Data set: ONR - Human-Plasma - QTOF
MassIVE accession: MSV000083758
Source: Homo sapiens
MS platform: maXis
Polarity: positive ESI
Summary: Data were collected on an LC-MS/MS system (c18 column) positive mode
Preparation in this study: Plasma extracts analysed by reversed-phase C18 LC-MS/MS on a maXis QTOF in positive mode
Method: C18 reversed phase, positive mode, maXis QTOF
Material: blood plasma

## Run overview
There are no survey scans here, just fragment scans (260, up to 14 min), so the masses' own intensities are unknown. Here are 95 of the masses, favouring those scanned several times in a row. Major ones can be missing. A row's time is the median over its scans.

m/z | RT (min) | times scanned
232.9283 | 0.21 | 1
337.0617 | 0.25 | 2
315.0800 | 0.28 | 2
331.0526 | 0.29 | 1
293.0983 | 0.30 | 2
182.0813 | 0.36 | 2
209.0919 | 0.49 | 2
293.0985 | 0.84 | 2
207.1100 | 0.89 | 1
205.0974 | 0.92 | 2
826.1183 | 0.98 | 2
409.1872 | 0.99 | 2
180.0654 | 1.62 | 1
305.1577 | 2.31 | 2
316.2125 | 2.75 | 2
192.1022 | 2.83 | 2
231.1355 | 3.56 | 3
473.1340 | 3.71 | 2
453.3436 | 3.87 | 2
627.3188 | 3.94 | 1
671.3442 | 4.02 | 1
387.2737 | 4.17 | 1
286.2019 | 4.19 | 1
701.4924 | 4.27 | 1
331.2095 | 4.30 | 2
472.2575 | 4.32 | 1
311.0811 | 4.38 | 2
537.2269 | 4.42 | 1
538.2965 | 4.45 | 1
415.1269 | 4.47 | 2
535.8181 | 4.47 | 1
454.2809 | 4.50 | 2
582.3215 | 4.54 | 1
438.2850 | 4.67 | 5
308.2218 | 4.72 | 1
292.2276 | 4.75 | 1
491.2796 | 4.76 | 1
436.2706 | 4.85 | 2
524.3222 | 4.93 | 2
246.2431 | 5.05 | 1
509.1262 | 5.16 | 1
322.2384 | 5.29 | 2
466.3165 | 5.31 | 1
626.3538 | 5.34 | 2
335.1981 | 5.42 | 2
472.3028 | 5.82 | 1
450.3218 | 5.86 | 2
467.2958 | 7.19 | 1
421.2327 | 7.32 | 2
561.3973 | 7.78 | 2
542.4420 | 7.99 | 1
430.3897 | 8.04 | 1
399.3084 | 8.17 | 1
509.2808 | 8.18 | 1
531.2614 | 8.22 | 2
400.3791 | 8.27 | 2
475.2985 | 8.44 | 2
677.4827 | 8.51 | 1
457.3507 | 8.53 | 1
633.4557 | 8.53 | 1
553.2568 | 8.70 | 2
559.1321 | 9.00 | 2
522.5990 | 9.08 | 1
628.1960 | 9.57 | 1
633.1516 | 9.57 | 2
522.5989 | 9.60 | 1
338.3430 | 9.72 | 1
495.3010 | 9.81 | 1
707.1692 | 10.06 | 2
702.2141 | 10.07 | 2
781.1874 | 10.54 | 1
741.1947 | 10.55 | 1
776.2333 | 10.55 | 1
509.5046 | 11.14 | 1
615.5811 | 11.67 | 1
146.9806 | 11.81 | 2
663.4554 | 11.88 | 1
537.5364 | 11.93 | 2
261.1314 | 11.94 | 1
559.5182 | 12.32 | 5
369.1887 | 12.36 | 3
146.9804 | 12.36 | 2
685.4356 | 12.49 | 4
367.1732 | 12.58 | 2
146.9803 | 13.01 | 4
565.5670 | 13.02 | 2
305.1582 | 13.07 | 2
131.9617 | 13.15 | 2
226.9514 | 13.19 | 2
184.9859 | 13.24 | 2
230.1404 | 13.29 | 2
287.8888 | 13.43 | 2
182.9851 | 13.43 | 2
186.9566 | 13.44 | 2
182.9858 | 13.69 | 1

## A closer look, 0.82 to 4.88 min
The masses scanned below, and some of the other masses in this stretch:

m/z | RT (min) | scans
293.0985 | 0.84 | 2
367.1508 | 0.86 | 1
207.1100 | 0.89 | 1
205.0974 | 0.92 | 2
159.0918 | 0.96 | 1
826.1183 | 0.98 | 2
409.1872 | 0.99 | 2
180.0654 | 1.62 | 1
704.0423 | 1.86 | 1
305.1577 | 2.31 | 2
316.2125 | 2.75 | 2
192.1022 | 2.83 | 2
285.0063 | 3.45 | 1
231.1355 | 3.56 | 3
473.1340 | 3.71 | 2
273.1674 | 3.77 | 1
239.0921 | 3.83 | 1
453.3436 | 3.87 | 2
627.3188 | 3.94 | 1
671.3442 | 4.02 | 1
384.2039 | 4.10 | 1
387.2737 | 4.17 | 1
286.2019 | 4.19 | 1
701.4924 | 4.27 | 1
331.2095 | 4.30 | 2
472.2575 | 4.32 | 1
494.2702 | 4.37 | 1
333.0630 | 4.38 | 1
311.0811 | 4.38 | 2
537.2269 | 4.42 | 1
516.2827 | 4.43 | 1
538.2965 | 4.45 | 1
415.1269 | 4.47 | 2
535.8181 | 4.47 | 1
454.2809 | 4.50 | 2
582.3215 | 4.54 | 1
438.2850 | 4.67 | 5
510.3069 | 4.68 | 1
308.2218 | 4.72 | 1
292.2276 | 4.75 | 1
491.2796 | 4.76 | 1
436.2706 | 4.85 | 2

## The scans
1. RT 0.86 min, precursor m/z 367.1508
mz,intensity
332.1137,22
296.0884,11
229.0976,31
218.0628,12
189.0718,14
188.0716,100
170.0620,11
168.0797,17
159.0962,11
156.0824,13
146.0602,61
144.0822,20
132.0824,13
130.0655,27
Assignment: Tentatively 1-beta-D-Glucopyranosyl-L-tryptophan, NC(Cc1cn(C2OC(CO)C(O)C(O)C2O)c2ccccc12)C(=O)O (C17H22N2O7, [M+H]+). Estimated probability 0.69. Likely class: Nucleoside and nucleotide analogues.
Candidates for C17H22N2O7 [M+H]+, with the chance of each: 69% 1-beta-D-Glucopyranosyl-L-tryptophan, NC(Cc1cn(C2OC(CO)C(O)C(O)C2O)c2ccccc12)C(=O)O; 9% Tryptophan 2-C-mannoside, NC(Cc1c(C2OC(CO)C(O)C(O)C2O)[nH]c2ccccc12)C(=O)O; 22% none of these
Peak assignments: 332.1137 C17H18NO6+ loss of H2O + NH3; 296.0884 C14H16O7+•; 229.0976 C13H13N2O2+ loss of C4H10O5; 188.0716 C11H10NO2+ loss of C6H13NO5; 146.0602 C9H8NO+; 130.0655 C9H8N+

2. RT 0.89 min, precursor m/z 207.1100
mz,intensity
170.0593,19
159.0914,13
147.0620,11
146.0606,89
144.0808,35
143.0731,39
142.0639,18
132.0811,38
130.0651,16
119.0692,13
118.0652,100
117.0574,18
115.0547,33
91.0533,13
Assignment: No confident match or formula.

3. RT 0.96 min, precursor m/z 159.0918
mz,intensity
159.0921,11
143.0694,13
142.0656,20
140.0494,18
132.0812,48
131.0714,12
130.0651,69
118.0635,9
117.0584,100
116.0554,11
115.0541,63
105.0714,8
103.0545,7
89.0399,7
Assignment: Best ion formula, uncertain: C10H11N2+. This spectrum alone may not be enough to confirm it. Estimated probability 0.72.
Candidates for C10H10N2 [M+H]+, with the chance of each: 7% Nicotyrine, Cn1cccc1-c1cccnc1; 4% 1,5-Naphthalenediamine, Nc1cccc2c(N)cccc12; 3% 2-methyl-8-quinolinamine, Cc1ccc2cccc(N)c2n1; 86% none of these
Peak assignments: 159.0921 C10H11N2+ precursor; 142.0656 C10H8N+ loss of NH3; 132.0812 C9H10N+ loss of HCN; 130.0651 C9H8N+ loss of CH3N; 117.0584 C8H7N+•; 115.0541 C9H7+ loss of CH4N2; 103.0545 C8H7+ loss of C2H4N2

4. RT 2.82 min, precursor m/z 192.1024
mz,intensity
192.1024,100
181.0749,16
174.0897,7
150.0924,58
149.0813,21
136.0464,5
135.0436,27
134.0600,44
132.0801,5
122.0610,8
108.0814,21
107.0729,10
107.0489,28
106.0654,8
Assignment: Best ion formula, uncertain: C11H14NO2+. This spectrum alone may not be enough to confirm it. Estimated probability 0.73.
Peak assignments: 192.1024 C11H14NO2+ precursor; 150.0924 C9H12NO+ loss of C2H2O; 135.0436 C8H7O2+ loss of C3H7N; 134.0600 C8H8NO+ loss of C3H6O; 132.0801 C9H10N+ loss of C2H4O2; 122.0610 C7H8NO+ loss of C4H6O; 108.0814 C7H10N+ loss of C4H4O2; 107.0729 C7H9N+•; 107.0489 C7H7O+ loss of C4H7NO; 106.0654 C7H8N+ loss of C4H6O2

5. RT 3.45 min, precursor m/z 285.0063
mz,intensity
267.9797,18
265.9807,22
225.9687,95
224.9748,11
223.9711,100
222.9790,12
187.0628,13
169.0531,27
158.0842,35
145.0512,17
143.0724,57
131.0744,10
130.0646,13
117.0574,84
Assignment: Likely metal adduct ion. Estimated probability 0.60.

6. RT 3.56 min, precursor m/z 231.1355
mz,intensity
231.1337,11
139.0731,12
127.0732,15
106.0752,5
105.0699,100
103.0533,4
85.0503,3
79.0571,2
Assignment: Tentatively 2-N-[(2-methylphenyl)methyl]-1,3,5-triazine-2,4,6-triamine, Cc1ccccc1CNc1nc(N)nc(N)n1 (C11H14N6, [M+H]+). Estimated probability 0.50.
Candidates for C11H14N6 [M+H]+, with the chance of each: 50% 2-N-[(2-methylphenyl)methyl]-1,3,5-triazine-2,4,6-triamine, Cc1ccccc1CNc1nc(N)nc(N)n1; 4% 2-N-[(4-methylphenyl)methyl]-1,3,5-triazine-2,4,6-triamine, Cc1ccc(CNc2nc(N)nc(N)n2)cc1; 46% none of these

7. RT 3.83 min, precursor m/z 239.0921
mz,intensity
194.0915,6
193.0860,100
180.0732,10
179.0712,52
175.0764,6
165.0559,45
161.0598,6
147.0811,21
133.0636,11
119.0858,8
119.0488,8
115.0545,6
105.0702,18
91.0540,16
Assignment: C12H15O5+; most likely C12H14O5 as [M+H]+. No structure assigned. Estimated probability 0.77.
Candidates for C12H14O5 [M+H]+, with the chance of each: 35% 3-carboxy-4-methyl-5-propylene-2-furanpropanoic acid, CC=Cc1oc(CCC(=O)O)c(C(=O)O)c1C; 5% 3,4-dimethyl-5-carboxyethyl-2-furanacrylic acid, Cc1c(C=CC(=O)O)oc(CCC(=O)O)c1C; 60% none of these
Peak assignments: 193.0860 C11H13O3+ loss of CH2O2; 179.0712 C10H11O3+ loss of C2H4O2; 175.0764 C11H11O2+ loss of CH2O2 + H2O; 161.0598 C10H9O2+ loss of C2H6O3; 147.0811 C10H11O+ loss of C2H4O4; 119.0858 C9H11+ loss of C3H4O5; 119.0488 C8H7O+ loss of C4H8O4; 115.0545 C9H7+ loss of C3H8O5; 105.0702 C8H9+ loss of C4H6O5; 91.0540 C7H7+ loss of C5H8O5

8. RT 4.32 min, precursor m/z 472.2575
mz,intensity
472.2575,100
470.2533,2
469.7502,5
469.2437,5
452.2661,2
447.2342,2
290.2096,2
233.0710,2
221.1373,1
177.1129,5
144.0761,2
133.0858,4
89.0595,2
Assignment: Low-mass fragments fit 133.0858 C6H13O3+, 89.0595 C4H9O2+.

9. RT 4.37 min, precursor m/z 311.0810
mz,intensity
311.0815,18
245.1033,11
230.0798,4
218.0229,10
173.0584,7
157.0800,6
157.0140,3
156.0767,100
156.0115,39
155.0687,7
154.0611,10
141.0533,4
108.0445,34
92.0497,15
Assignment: [M+H]+ of C12H14N4O4S, probably Sulfadimethoxine, COc1cc(NS(=O)(=O)c2ccc(N)cc2)nc(OC)n1. Estimated probability 0.79. Likely class: Benzene and substituted derivatives.
Candidates for C12H14N4O4S [M+H]+, with the chance of each: 79% Sulfadimethoxine, COc1cc(NS(=O)(=O)c2ccc(N)cc2)nc(OC)n1; 9% sulphamoprine, COc1cc(OC)nc(NS(=O)(=O)c2ccc(N)cc2)n1; 5% Sulfadoxine, COc1ncnc(NS(=O)(=O)c2ccc(N)cc2)c1OC; 7% none of these
Peak assignments: 311.0815 C12H15N4O4S+ precursor; 245.1033 C12H13N4O2+ loss of H2O2S; 218.0229 C6H8N3O4S+ loss of C6H7N; 156.0767 C6H10N3O2+ loss of C6H5NO2S; 156.0115 C6H6NO2S+ loss of C6H9N3O2; 154.0611 C6H8N3O2+ loss of C6H7NO2S; 108.0445 C6H6NO+; 92.0497 C6H6N+

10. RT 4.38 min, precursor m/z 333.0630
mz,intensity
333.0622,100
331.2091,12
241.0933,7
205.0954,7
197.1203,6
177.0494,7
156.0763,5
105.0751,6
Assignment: Elutes with scan 9, and the two masses fit one molecule, C12H14N4O4S, as [M+H]+ there and [M+Na]+ here. The ion is then C12H14N4NaO4S+.

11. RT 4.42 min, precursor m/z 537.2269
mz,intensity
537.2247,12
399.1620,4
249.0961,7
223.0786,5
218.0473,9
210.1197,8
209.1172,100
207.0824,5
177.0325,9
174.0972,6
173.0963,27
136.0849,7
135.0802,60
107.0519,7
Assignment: C26H37N2O8S+; most likely C26H36N2O8S as [M+H]+. No structure assigned. Estimated probability 0.80.
Candidates for C26H36N2O8S [M+H]+, with the chance of each: 16% CC(C)(c1ccc(OCC(O)CO)cc1)c1ccc(OCC(O)CSCC(N)C(=O)NCC(=O)O)cc1 (in silico); 84% none of these
Peak assignments: 537.2247 C26H37N2O8S+ precursor; 223.0786 C12H15O2S+; 209.1172 C12H17O3+; 177.0325 C5H9N2O3S+; 173.0963 C12H13O+; 135.0802 C9H11O+; 107.0519 C4H11OS+

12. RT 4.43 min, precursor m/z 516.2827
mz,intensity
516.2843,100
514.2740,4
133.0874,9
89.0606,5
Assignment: Best ion formula, uncertain: C22H46NO10S+. This scan alone may not settle the call.

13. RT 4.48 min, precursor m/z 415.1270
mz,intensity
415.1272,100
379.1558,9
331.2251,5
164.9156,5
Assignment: Best ion formula, uncertain: C25H25ClNaS+. This scan alone may not settle the call.

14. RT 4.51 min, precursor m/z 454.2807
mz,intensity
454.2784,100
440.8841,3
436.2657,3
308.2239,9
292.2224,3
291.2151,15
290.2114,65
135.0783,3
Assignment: C24H40NO7+; most likely C24H39NO7 as [M+H]+. No structure assigned. Estimated probability 0.86.
Peak assignments: 454.2784 C24H40NO7+ precursor; 290.2114 C18H28NO2+ loss of C6H12O5

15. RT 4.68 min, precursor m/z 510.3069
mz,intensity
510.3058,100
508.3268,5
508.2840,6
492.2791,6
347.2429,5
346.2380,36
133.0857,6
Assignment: Best ion formula, uncertain: C27H44NO8+. This ion alone may not settle the call. Estimated probability 0.69.
Peak assignments: 510.3058 C27H44NO8+ precursor; 346.2380 C21H32NO3+ loss of C6H12O5

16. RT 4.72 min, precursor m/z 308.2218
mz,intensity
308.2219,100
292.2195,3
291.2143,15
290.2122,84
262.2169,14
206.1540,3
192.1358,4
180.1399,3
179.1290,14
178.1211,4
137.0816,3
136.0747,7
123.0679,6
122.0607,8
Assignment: C18H30NO3+; most likely C18H29NO3 as [M+H]+. No structure assigned. This scan alone may not settle the call. Estimated probability 0.87.
Candidates for C18H29NO3 [M+H]+, with the chance of each: 5% 1-hydroxy-12-(5-hydroxy-6-methylpyridin-2-yl)dodecan-6-one, Cc1nc(CCCCCCC(=O)CCCCCO)ccc1O; 3% 12-(4-hydroxyanilino)dodecanoic acid, O=C(O)CCCCCCCCCCCNc1ccc(O)cc1; 3% O=C(O)CC1(CN2CC3(CCCCC3)CC2=O)CCCCC1; 89% none of these
Peak assignments: 308.2219 C18H30NO3+ precursor; 290.2122 C18H28NO2+ loss of H2O; 262.2169 C17H28NO+ loss of CH2O2; 122.0607 C7H8NO+ loss of C11H22O2

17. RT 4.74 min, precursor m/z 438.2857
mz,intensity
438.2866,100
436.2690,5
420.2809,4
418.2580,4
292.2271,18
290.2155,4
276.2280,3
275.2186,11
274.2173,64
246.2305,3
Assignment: Best ion formula, uncertain: C24H40NO6+. Estimated probability 0.57.
Peak assignments: 438.2866 C24H40NO6+ precursor; 292.2271 C18H30NO2+ loss of C6H10O4; 274.2173 C18H28NO+ loss of C6H12O5

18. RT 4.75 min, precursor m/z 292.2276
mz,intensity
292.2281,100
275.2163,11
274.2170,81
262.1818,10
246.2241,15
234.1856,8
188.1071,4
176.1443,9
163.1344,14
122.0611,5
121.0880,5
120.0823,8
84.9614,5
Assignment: C18H30NO2+; most likely C18H29NO2 as [M+H]+. No structure assigned. This scan alone may not settle the call. Estimated probability 0.91.
Peak assignments: 292.2281 C18H30NO2+ precursor; 274.2170 C18H28NO+ loss of H2O; 234.1856 C15H24NO+ loss of C3H6O; 176.1443 C12H18N+ loss of C6H12O2; 122.0611 C7H8NO+ loss of C11H22O

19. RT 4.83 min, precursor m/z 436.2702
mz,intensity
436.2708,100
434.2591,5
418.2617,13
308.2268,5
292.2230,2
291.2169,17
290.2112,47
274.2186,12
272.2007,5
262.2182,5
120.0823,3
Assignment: C24H38NO6+; most likely C24H37NO6 as [M+H]+. No structure assigned. This scan alone may not settle the call. Estimated probability 0.71.
Peak assignments: 436.2708 C24H38NO6+ precursor; 290.2112 C18H28NO2+ loss of C6H10O4; 272.2007 C18H26NO+ loss of C6H12O5

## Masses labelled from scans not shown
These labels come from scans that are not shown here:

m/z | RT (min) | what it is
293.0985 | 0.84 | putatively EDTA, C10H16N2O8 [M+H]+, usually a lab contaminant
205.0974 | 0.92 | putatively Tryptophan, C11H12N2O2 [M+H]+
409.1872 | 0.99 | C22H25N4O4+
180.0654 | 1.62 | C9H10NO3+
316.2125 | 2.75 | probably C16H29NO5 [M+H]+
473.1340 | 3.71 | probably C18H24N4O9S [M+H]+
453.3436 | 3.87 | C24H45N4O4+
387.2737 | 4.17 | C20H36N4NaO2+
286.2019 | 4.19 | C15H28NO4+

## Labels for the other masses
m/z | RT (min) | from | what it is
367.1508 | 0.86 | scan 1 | tentatively 1-beta-D-Glucopyranosyl-L-tryptophan, C17H22N2O7 [M+H]+
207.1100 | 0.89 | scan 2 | unlabelled
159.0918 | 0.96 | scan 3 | tentatively C10H11N2+
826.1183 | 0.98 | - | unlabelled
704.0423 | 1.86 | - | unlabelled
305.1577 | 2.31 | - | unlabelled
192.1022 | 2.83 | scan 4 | tentatively C11H14NO2+
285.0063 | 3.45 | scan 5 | probably a metal adduct ion
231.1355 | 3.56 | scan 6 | tentatively 2-N-[(2-methylphenyl)methyl]-1,3,5-triazine-2,4,6-triamine, C11H14N6 [M+H]+
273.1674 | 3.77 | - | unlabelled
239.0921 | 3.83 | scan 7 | probably C12H14O5 [M+H]+
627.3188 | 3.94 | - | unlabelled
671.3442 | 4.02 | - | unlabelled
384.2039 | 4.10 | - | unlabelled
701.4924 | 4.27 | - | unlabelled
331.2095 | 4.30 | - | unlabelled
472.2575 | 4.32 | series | likely a PEG-type polymer or detergent, in a series 44.026 Da apart in neutral mass
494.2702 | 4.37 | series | likely a PEG-type polymer or detergent, in a series 44.026 Da apart in neutral mass
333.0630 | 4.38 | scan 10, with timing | probably [M+Na]+ of the molecule that gives 311.0811 (likely Sulfadimethoxine), often an added standard
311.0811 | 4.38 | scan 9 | likely Sulfadimethoxine, C12H14N4O4S [M+H]+, often an added standard
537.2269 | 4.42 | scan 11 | probably C26H36N2O8S [M+H]+
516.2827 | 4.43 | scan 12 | tentatively C22H46NO10S+, in a PEG-type series, so probably a contaminant
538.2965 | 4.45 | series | likely a PEG-type polymer or detergent, in a series 44.026 Da apart in neutral mass
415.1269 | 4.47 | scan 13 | tentatively C25H25ClNaS+
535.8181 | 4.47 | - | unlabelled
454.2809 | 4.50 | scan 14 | probably C24H39NO7 [M+H]+
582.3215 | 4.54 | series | likely a PEG-type polymer or detergent, in a series 44.026 Da apart in neutral mass
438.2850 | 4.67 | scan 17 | tentatively C24H40NO6+
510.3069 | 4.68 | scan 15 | tentatively C27H44NO8+
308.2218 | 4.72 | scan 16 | probably C18H29NO3 [M+H]+
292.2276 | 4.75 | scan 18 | probably C18H29NO2 [M+H]+
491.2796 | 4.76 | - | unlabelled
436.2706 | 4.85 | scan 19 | probably C24H37NO6 [M+H]+

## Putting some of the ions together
- At 4.38 min, 2 masses probably come from one molecule, likely Sulfadimethoxine (C12H14N4O4S), often an added standard: 311.0811 [M+H]+ and 333.0630 [M+Na]+.